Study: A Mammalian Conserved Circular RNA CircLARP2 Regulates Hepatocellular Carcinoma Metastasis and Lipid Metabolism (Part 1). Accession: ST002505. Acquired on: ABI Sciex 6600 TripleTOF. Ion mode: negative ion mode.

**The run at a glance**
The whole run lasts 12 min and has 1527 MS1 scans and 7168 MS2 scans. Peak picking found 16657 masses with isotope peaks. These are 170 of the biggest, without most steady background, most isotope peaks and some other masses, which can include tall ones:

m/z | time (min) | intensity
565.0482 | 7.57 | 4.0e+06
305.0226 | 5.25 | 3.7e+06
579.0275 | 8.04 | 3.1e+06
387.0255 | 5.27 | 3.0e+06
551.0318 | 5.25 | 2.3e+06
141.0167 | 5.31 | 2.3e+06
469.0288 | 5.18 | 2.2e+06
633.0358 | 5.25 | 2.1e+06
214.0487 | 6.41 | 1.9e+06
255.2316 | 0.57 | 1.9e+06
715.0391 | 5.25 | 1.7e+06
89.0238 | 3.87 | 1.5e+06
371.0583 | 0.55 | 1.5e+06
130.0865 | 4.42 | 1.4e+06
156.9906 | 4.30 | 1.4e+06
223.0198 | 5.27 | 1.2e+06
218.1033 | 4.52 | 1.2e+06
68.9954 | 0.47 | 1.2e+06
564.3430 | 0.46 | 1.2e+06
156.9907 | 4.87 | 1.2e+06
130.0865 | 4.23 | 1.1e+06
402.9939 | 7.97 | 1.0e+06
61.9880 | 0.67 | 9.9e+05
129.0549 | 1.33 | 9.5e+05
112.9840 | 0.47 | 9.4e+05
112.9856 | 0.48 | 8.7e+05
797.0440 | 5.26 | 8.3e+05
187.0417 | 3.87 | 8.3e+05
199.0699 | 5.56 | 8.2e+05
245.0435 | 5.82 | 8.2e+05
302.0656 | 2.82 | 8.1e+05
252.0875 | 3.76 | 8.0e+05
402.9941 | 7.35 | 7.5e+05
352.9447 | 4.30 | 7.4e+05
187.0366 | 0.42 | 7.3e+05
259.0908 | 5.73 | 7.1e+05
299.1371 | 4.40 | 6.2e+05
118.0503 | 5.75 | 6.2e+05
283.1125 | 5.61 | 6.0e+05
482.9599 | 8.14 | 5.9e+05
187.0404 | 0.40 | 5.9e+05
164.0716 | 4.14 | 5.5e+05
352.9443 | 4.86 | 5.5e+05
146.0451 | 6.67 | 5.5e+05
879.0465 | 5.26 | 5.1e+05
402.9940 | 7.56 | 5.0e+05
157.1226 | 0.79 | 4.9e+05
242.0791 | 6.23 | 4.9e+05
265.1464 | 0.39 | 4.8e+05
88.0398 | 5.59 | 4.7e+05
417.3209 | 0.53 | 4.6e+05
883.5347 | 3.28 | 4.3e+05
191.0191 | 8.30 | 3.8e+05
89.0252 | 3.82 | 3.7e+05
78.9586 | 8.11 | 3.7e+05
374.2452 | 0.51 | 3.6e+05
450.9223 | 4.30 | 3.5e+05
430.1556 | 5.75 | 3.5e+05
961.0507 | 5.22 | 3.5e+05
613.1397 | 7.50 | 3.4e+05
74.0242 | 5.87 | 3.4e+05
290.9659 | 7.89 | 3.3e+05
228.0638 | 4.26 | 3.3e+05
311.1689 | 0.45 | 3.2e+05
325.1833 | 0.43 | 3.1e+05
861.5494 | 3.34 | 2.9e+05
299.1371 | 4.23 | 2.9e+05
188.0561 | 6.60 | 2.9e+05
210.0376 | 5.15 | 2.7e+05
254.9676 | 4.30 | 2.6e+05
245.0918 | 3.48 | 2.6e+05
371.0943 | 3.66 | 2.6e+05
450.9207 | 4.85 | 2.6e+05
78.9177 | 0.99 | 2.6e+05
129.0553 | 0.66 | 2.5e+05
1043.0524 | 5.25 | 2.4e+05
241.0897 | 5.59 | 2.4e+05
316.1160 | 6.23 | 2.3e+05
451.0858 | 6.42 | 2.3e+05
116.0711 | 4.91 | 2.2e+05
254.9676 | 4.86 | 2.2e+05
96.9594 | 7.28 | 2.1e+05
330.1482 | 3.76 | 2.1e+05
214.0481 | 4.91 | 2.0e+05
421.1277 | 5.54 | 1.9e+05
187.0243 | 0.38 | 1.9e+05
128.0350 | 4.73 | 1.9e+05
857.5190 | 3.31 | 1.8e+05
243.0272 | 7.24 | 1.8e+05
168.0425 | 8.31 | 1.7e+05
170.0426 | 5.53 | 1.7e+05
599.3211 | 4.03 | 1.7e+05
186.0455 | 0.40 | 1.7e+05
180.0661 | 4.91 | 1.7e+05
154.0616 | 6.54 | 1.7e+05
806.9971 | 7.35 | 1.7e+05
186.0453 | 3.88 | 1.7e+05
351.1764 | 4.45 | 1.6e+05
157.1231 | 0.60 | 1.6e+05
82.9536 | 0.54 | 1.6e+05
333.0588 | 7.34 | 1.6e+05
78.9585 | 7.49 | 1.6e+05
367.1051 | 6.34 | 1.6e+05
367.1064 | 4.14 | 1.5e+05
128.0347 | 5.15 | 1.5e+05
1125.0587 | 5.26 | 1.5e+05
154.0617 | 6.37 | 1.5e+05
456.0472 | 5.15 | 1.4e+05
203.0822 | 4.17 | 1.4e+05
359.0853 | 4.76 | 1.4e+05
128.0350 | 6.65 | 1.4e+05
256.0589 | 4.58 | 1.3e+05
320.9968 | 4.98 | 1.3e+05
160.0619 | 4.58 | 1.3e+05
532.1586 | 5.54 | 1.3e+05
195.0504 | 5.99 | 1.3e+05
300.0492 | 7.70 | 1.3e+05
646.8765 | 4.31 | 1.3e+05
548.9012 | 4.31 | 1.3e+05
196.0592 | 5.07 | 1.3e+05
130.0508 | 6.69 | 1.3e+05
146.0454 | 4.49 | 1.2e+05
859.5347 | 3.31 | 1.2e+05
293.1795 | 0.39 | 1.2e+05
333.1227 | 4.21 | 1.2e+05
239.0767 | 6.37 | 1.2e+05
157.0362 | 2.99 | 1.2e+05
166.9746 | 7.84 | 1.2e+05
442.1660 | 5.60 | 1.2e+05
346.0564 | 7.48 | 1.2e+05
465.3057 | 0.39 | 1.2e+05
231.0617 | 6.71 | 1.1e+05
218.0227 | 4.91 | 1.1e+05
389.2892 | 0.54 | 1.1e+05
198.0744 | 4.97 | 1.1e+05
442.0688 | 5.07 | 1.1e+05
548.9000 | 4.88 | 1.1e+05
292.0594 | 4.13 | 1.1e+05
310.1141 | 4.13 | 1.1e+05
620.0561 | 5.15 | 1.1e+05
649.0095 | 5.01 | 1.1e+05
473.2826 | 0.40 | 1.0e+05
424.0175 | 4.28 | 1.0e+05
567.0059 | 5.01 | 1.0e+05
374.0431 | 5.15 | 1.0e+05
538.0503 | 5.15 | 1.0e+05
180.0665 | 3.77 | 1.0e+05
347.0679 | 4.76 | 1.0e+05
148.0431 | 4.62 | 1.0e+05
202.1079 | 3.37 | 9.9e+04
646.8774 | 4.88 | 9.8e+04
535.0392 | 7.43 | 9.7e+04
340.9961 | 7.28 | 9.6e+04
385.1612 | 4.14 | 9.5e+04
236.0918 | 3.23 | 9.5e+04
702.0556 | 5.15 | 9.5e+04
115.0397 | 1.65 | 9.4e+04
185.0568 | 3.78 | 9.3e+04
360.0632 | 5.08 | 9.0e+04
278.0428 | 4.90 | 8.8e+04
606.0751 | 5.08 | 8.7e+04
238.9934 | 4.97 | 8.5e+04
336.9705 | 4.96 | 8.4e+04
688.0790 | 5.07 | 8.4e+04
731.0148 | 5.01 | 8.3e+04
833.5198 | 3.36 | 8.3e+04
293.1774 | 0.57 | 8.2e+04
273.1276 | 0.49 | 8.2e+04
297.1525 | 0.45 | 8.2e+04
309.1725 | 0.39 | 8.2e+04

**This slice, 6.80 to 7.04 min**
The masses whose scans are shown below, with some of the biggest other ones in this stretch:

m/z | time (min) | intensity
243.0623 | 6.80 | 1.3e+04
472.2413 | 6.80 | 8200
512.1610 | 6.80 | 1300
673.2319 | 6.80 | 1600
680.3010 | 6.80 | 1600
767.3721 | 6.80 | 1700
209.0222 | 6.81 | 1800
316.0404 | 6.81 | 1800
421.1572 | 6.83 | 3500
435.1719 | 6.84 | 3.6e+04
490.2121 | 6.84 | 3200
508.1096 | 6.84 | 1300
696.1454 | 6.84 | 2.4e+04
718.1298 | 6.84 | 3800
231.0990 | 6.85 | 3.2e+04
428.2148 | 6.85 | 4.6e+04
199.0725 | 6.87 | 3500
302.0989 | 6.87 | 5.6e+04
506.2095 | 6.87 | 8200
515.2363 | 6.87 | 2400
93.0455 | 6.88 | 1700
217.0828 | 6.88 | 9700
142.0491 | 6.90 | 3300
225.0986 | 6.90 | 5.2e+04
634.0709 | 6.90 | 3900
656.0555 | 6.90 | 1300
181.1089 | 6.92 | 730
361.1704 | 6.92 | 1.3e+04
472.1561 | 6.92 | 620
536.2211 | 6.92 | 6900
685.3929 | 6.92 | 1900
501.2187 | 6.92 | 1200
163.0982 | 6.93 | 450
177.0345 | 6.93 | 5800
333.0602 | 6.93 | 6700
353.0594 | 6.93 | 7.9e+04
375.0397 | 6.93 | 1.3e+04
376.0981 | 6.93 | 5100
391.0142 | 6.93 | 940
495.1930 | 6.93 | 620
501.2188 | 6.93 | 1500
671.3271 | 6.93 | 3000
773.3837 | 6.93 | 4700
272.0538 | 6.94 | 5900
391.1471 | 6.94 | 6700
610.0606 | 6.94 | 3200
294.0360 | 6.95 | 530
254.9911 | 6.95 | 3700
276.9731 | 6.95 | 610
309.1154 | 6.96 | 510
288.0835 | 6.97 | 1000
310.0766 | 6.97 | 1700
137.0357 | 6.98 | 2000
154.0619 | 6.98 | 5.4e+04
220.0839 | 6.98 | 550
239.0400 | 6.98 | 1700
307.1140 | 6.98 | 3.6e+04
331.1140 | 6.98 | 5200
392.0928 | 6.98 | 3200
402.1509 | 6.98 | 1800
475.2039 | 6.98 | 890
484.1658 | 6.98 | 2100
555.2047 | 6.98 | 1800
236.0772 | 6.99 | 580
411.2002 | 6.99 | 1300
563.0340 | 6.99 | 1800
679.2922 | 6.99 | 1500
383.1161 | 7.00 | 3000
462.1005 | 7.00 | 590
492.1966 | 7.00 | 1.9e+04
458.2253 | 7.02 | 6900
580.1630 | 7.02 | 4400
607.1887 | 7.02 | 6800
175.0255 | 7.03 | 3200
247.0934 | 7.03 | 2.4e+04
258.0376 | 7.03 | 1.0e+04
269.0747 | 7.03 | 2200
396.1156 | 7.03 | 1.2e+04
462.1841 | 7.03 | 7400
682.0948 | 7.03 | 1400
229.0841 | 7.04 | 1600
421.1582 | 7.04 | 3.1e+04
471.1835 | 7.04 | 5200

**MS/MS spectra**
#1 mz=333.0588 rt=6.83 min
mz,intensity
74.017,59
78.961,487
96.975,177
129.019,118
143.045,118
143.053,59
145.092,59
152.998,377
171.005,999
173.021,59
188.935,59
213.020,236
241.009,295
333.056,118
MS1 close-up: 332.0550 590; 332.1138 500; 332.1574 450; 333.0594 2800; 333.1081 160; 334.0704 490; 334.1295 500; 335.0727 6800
The ion is C9H18O11P-. A better scan would help confirm this. Much of the strong signal is not assigned to this ion.

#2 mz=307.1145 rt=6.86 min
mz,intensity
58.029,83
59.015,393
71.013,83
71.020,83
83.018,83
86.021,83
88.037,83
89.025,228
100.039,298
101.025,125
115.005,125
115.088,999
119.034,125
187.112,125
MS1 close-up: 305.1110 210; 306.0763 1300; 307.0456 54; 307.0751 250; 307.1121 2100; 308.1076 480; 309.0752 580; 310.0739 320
Ion C11H19N2O8-, likely [M-H]- of C11H20N2O8; structure open. A better scan would help confirm this. (p = 0.80).
Possible structures (probability): Tn Antigen, CC(=O)NC1C(OCC(N)C(=O)O)OC(CO)C(O)C1O as [M-H]-, p=16%; CC(=O)NC1C(O)OC(CO)C(NC(C)=O)C1O as [M+HCOO]-, p=6%; something else, p=78%
Peaks: 58.029: C2H4NO-; 59.015: C2H3O2-; 71.013: C3H3O2-; 89.025: C3H5O3-; 101.025: C4H5O3-; 115.005: C4H3O4-; 115.088: C5H11N2O-; 119.034: C4H7O4-

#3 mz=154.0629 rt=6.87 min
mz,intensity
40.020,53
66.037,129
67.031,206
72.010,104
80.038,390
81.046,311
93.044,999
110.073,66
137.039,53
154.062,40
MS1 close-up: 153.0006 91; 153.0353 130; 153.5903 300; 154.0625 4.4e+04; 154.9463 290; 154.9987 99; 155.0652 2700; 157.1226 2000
[M-H]-, C6H9N3O2, NC(Cc1cnc[nH]1)C(=O)O, histidine [level 2].
Peaks: 67.031: C3H3N2- loss of C3H5NO2; 72.010: C2H2NO2- loss of C4H6N2; 81.046: C4H5N2- loss of C2H3NO2; 110.073: C5H8N3- loss of CO2; 154.062: precursor

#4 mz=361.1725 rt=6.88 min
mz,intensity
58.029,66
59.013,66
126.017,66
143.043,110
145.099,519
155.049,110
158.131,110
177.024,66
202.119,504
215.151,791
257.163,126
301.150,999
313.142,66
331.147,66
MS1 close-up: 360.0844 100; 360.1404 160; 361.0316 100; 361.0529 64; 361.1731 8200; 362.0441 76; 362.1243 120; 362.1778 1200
Tentative composition C14H25N4O7-. (p = 0.88).
Peaks: 58.029: C2H4NO-; 59.013: C2H3O2-; 145.099: C6H13N2O2-; 202.119: C8H16N3O3-; 215.151: C9H19N4O2-; 257.163: C11H21N4O3-; 301.150: C12H21N4O5- loss of C2H4O2

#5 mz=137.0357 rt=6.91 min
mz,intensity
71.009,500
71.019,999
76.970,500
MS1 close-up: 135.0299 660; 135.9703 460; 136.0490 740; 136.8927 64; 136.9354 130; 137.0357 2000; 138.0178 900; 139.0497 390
Tentative composition C6H5N2O2-. Possibly formed in the source. Much of the strong signal is not assigned to this ion.

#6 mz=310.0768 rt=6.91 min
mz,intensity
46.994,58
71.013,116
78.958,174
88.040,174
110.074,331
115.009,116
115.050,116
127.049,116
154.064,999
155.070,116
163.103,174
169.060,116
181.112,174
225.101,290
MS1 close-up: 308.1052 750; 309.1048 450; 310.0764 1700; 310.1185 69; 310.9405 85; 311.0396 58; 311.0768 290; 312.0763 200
By mass alone: 115.050 C4H7N2O2-, 88.040 C3H6NO2-, 71.013 C3H3O2-.

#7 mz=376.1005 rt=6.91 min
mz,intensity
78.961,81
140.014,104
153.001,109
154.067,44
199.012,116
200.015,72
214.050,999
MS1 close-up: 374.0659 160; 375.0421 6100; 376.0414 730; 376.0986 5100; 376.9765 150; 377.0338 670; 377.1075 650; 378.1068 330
Ion C11H23NO11P-, likely [M-H]- of C11H24NO11P; structure open. (p = 0.81).
Possible structures for C11H24NO11P [M-H]- (probability): NCCOP(=O)(O)OCC(CO)OC1OC(CO)C(O)C(O)C1O (in silico), p=12%; NCCOP(=O)(O)OCC(O)COC1OC(CO)C(O)C(O)C1O (in silico), p=6%; venerose, NCCOP(=O)(O)OC1C(CO)OC(OCC(O)CO)C(O)C1O, p=5%; something else, p=77%
Peaks: 154.067: C11H8N-; 214.050: C5H13NO6P-

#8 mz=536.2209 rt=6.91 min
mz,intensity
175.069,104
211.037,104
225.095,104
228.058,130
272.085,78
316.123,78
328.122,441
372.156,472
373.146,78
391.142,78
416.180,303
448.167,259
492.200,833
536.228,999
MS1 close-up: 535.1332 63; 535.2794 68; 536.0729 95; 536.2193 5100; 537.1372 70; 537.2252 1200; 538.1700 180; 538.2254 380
Ranked ion formulas (unconfirmed): C25H34N3O10- 0.14.

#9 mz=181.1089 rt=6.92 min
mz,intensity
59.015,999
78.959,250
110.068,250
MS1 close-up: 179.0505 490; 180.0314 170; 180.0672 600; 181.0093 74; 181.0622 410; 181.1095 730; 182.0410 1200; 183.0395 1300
Tentative composition C8H13N4O-. A better scan would help confirm this. Much of the strong signal is not assigned to this ion. The spectrum may be mixed.

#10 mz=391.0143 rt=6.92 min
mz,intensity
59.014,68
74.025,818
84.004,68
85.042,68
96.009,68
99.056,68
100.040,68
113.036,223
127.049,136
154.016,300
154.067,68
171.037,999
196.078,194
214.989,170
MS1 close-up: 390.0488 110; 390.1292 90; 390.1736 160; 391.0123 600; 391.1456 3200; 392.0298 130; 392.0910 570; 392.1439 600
By mass alone: 100.040 C4H6NO2-, 85.042 C3H5N2O-, 74.025 C2H4NO2-, 59.014 C2H3O2-. The spectrum may be mixed.

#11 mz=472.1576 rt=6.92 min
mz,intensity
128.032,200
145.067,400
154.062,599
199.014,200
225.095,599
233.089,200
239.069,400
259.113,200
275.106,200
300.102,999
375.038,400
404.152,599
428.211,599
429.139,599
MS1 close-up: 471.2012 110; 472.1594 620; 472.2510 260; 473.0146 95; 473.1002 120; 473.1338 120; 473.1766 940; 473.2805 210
Unassigned.

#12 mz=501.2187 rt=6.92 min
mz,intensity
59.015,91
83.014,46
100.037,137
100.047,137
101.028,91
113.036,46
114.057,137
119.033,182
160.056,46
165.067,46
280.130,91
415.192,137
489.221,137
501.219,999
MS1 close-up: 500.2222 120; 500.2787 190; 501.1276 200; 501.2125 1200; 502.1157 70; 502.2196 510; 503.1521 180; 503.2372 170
By mass alone: 83.014 C4H3O2-, 59.015 C2H3O2-.

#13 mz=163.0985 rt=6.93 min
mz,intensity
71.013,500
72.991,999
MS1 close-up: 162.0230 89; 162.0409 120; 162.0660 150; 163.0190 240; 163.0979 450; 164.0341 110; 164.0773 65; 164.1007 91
Tentative composition C8H11N4-. This ion alone may not settle the call. Much of the strong signal is not assigned to this ion. The spectrum may be mixed.

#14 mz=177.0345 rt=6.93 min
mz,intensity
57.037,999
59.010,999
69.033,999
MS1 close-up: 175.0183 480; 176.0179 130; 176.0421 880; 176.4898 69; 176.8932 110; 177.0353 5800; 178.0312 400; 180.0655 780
Tentative composition C5H9N2O3S-. A better scan would help confirm this. Much of the strong signal is not assigned to this ion.

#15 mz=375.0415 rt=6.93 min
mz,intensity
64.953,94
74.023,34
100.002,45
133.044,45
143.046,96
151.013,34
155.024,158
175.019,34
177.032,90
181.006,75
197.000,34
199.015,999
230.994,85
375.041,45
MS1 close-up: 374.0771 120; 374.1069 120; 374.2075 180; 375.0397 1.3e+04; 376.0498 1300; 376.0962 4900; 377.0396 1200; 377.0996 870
Tentatively Cys-Gly disulfide, NC(CSSCC(N)C(=O)NCC(=O)O)C(=O)NCC(=O)O or a related isomer (C10H18N4O6S2, [M+Na-2H]-). (p = 0.62). Likely class: Carboxylic acids and derivatives. This ion alone may not settle the call.
Peaks: 64.953: HS2-; 100.002: CH3NNaO3-; 133.044: C4H9N2OS-; 375.041: precursor

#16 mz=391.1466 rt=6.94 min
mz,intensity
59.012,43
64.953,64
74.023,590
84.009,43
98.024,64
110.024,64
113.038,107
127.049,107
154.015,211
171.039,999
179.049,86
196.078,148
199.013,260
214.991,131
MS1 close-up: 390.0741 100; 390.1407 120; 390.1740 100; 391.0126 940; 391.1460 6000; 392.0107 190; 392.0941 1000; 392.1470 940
By mass alone: 154.015 C6H4NO4-, 74.023 C2H4NO2-.

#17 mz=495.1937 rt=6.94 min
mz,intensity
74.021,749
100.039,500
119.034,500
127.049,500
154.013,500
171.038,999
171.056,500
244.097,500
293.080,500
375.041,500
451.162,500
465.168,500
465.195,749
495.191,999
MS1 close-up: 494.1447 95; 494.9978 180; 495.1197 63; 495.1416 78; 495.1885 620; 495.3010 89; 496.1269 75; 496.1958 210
Ion C18H31N4O12-, likely [M+CH3COO]- of C16H28N4O10; structure open. This ion alone may not settle the call. (p = 0.88).
Peaks: 119.034: C4H7O4-; 171.056: C10H7N2O-; 244.097: C14H14NO3-; 495.191: precursor

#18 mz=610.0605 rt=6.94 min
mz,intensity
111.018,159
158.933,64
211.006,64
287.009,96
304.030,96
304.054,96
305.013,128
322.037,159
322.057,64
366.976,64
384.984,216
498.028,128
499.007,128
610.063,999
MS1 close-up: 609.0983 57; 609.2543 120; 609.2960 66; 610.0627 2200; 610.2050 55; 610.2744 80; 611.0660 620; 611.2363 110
Ion C18H22N5O15P2-, likely [M-H]- of C18H23N5O15P2; structure open. (p = 0.78).
Possible structures for C18H23N5O15P2 [M-H]- (probability): Nc1ccn(C2OC3COP(=O)(O)OC4C(COP(=O)(O)OC3C2O)OC(n2ccc(=O)[nH]c2=O)C4O)c(=O)n1, p=21%; Nc1ccn(C2OC(COP(=O)(O)OC3C(COP(=O)=O)OC(n4ccc(=O)[nH]c4=O)C3O)C(O)C2O)c(=O)n1, p=9%; something else, p=70%

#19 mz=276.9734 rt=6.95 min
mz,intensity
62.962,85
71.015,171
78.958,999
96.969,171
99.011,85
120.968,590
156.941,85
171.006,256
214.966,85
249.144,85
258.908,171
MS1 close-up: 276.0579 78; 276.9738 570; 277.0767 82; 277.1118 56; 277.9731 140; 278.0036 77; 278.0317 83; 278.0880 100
The ion is C6H7NaO9P-. This ion alone may not settle the call.

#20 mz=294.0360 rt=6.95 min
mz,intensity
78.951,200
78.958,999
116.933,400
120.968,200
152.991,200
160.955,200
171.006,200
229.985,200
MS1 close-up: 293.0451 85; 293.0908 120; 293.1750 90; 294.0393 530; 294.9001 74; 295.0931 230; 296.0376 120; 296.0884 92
Ion C7H14NNaO8P-, likely [M+Na-2H]- of C7H16NO8P; structure open. This ion alone may not settle the call. (p = 0.90).
Peaks: 78.958: O3P-; 171.006: C3H8O6P-

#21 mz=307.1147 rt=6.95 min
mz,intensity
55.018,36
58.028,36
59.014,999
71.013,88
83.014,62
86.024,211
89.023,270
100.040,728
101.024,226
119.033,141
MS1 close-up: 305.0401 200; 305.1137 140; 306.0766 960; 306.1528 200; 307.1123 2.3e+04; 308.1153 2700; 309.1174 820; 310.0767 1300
Ion C11H19N2O8-, likely [M-H]- of C11H20N2O8; structure open. (p = 0.91).
Possible structures for C11H20N2O8 [M-H]- (probability): Tn Antigen, CC(=O)NC1C(OCC(N)C(=O)O)OC(CO)C(O)C1O, p=25%; something else, p=75%
Peaks: 59.014: C2H3O2-; 71.013: C3H3O2-; 83.014: C4H3O2-; 86.024: C3H4NO2-; 100.040: C4H6NO2-; 101.024: C4H5O3-

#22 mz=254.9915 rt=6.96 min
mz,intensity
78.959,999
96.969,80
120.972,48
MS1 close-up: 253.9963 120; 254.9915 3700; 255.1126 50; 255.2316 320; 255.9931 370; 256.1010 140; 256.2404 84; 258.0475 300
Tentatively Ascorbic acid 2-phosphate, O=C1OC(C(O)CO)C(O)=C1OP(=O)(O)O or a related isomer (C6H9O9P, [M-H]-). (p = 0.61).
Possible structures for C6H9O9P [M-H]- (probability): Ascorbic acid 2-phosphate, O=C1OC(C(O)CO)C(O)=C1OP(=O)(O)O, p=36%; O=C1OC(C(O)CO)C(OP(=O)(O)O)=C1O, p=14%; OCC1OC2(O)OP3OC(O)(C1O)C2(O)O3, p=4%; O=P12OC3OC(CO)C(O)C(O)(O1)C3(O)O2, p=3%; something else, p=43%
Peaks: 78.959: O3P-; 96.969: H2O4P-

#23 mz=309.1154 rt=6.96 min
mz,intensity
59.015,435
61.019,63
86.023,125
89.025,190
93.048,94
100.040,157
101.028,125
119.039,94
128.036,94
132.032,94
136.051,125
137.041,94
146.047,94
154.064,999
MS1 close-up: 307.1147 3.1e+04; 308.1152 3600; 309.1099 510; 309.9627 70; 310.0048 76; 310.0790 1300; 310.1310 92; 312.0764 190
By mass alone: 100.040 C4H6NO2-, 59.015 C2H3O2-.

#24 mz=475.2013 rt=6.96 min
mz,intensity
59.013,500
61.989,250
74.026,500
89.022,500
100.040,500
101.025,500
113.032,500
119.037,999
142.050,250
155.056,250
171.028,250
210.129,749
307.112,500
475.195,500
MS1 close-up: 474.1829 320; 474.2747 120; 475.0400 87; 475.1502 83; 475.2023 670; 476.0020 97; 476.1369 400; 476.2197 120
By mass alone: 100.040 C4H6NO2-, 74.026 C2H4NO2-, 59.013 C2H3O2-.

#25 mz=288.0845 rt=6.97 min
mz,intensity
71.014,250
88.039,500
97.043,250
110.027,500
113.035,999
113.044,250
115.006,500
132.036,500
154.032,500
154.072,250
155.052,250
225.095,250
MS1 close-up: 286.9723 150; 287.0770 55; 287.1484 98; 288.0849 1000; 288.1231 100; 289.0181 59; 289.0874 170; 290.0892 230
By mass alone: 113.035 C4H5N2O2-, 71.014 C3H3O2-.

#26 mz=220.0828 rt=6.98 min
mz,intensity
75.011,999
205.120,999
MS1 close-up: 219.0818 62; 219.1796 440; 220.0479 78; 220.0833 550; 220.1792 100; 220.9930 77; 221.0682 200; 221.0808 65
Tentative composition C8H14NO6-. This ion alone may not settle the call. (p = 0.56)

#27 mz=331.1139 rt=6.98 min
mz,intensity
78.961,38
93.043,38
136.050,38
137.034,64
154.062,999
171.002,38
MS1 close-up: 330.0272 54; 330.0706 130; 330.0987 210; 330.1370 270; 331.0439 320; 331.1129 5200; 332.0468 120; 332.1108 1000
Elutes with scan 3, and the two masses fit one molecule, C6H9N3O2, as [M-H]- there and [2M+Na-2H]- here. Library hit: histidine; C6H9N3O2; [2M+Na-2H]-; NC(Cc1cnc[nH]1)C(=O)O. Regioisomers cannot be ruled out by MS2. Compound class: Organic acids and derivatives > Carboxylic acids and derivatives.
Peaks: 93.043: C3H6N2Na-; 154.062: C6H8N3O2-

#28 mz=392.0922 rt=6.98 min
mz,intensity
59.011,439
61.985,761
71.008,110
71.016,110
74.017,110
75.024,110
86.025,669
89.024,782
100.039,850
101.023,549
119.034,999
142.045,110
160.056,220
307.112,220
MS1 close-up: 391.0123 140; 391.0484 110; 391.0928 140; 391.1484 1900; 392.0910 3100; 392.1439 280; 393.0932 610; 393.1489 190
Ranked ion formulas (unconfirmed): C15H17F3N3O4S- 0.64. If C15H17F3N3O4S-: peaks explained: 307.112 C15H16FN2O4-, 101.023 C4H5O3-, 100.039 C2H5F3N-, 89.024 C3H5O3-, 86.025 C3H4NO2-.

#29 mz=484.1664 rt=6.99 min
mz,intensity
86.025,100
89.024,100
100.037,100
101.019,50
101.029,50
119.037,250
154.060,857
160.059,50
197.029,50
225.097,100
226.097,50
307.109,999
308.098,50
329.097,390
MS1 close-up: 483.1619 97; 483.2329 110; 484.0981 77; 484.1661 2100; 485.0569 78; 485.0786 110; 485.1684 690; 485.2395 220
By mass alone: 89.024 C3H5O3-, 86.025 C3H4NO2-.

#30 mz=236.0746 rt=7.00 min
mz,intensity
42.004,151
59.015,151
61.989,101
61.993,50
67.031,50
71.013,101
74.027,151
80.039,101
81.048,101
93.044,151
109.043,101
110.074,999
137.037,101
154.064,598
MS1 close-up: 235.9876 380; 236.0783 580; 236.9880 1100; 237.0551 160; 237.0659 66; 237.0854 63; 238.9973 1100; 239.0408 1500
By mass alone: 71.013 C3H3O2-, 59.015 C2H3O2-.

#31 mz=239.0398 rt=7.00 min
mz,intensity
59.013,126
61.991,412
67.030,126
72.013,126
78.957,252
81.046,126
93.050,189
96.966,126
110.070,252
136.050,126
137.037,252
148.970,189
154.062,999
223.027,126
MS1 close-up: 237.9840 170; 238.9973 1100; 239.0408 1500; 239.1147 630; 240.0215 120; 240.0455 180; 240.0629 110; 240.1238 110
By mass alone: 81.046 C4H5N2-, 59.013 C2H3O2-. The spectrum may be mixed.

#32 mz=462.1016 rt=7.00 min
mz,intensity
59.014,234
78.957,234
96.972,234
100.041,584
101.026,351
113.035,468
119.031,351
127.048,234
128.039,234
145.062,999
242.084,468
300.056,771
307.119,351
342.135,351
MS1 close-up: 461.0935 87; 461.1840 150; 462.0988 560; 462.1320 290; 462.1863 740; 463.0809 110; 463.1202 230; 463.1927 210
Tentative composition C14H25NO14P-. This ion alone may not settle the call. (p = 0.59) The spectrum may be mixed.
Peaks: 59.014: C2H3O2-; 100.041: C4H6NO2-; 242.084: C14H12NO3-; 300.056: C8H14NO11-

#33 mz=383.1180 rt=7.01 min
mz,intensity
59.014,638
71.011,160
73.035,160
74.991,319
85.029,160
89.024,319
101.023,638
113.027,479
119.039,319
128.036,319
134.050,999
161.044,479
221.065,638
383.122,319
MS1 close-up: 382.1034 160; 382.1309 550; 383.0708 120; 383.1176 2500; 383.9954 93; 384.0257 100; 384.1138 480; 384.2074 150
Tentative composition C14H23O12-. A better scan would help confirm this. Much of the strong signal is not assigned to this ion.

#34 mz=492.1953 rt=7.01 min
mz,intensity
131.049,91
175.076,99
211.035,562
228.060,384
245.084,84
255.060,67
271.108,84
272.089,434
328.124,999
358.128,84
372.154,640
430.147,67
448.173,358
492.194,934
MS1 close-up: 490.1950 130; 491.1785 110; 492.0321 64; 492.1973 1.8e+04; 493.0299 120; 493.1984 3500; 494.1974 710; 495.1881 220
Tentative composition C18H30N5O11-. (p = 0.68).
Possible structures for C18H31N5O11 [M-H]- (probability): CC(=O)NC1C(NC(=O)CC(N)C(=O)NC(C(=O)NCC(=O)O)C(C)O)OC(CO)C(O)C1O (in silico), p=9%; CC(=O)NC1C(NC(=O)CC(NC(=O)C(N)C(C)O)C(=O)NCC(=O)O)OC(CO)C(O)C1O (in silico), p=3%; something else, p=88%
Peaks: 131.049: C9H7O-; 175.076: C11H11O2-; 211.035: C8H7N2O5-; 271.108: C15H15N2O3-; 272.089: C10H14N3O6-; 430.147: C17H24N3O10- loss of CH6N2O; 492.194: precursor

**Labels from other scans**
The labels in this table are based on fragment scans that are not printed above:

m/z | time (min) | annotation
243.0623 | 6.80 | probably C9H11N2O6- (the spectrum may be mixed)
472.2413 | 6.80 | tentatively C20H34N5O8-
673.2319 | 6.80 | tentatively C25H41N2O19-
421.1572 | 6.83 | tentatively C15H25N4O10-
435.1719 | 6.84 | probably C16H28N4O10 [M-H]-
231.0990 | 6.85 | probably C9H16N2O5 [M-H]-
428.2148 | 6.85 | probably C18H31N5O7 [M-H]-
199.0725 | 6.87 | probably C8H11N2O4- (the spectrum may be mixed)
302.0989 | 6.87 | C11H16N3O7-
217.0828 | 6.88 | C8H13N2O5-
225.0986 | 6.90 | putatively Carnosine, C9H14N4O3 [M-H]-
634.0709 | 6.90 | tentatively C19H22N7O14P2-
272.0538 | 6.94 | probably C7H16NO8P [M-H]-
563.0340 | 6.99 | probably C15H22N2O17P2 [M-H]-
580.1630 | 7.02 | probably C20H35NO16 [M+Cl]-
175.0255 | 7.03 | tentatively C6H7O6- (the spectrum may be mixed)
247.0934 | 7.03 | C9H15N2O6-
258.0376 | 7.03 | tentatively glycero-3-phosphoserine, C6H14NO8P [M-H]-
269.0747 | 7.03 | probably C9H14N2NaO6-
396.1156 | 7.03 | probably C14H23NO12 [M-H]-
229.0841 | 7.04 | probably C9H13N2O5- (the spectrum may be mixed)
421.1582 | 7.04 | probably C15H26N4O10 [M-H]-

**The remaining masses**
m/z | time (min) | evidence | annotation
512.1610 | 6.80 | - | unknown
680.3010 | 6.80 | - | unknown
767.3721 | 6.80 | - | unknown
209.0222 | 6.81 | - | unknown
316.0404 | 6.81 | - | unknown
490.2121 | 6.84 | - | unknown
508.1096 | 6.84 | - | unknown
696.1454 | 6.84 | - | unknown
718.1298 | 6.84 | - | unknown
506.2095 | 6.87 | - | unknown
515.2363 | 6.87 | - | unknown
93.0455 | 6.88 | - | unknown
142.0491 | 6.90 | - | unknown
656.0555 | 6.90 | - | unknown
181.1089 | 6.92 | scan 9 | tentatively C8H13N4O- (the spectrum may be mixed)
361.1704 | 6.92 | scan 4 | tentatively C14H25N4O7-
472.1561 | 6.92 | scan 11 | unknown
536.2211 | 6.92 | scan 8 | unknown
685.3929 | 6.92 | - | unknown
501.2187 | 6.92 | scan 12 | unknown
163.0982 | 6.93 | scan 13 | tentatively C8H11N4- (the spectrum may be mixed)
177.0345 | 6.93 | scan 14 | tentatively C5H9N2O3S- (the spectrum may be mixed)
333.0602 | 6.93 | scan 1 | probably C9H18O11P- (the spectrum may be mixed)
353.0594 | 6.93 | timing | probably [M-H]- of the molecule that gives 375.0397 (tentatively Cys-Gly disulfide or an isomer)
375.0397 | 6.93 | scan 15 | tentatively Cys-Gly disulfide or an isomer, C10H18N4O6S2 [M+Na-2H]-
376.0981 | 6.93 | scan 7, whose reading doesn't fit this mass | unknown
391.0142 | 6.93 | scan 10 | unknown
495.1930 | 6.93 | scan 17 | probably C16H28N4O10 [M+CH3COO]-
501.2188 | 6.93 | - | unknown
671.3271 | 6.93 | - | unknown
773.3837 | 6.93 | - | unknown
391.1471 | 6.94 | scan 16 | unknown
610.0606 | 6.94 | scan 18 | probably C18H23N5O15P2 [M-H]-
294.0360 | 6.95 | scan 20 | probably C7H16NO8P [M+Na-2H]-
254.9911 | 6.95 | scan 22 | tentatively Ascorbic acid 2-phosphate or an isomer, C6H9O9P [M-H]-
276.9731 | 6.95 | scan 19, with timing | probably [M+Na-2H]- of the molecule that gives 254.9911 (tentatively Ascorbic acid 2-phosphate or an isomer)
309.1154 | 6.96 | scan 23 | unknown
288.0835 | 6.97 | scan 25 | unknown
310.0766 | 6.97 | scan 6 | unknown
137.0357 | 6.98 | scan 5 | tentatively C6H5N2O2- (the spectrum may be mixed)
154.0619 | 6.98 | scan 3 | putatively histidine, C6H9N3O2 [M-H]-
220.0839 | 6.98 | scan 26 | tentatively C8H14NO6-
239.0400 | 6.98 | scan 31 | unknown
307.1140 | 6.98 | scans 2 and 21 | probably C11H20N2O8 [M-H]-
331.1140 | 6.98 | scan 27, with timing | probably [2M+Na-2H]- of the molecule that gives 154.0619 (putatively histidine)
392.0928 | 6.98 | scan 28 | unknown
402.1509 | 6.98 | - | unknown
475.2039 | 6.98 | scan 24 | unknown
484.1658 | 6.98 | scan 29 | unknown
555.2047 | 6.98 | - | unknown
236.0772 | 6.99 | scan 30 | unknown
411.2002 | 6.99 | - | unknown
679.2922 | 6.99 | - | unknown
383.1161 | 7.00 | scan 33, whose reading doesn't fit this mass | unknown
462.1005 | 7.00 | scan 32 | tentatively C14H25NO14P- (the spectrum may be mixed)
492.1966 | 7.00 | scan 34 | tentatively C18H30N5O11-
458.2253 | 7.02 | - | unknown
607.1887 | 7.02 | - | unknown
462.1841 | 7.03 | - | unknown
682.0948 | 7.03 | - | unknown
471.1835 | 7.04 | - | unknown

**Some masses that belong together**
- At 6.93 min, 2 masses probably come from one molecule, tentatively Cys-Gly disulfide or an isomer (C10H18N4O6S2): 375.0397 [M+Na-2H]- and 353.0594 [M-H]-.
- At 6.95 min, 2 masses probably come from one molecule, tentatively Ascorbic acid 2-phosphate or an isomer (C6H9O9P): 254.9911 [M-H]- and 276.9731 [M+Na-2H]-.
- At 6.98 min, 2 masses probably come from one molecule, putatively histidine (C6H9N3O2): 154.0619 [M-H]- and 331.1140 [2M+Na-2H]-.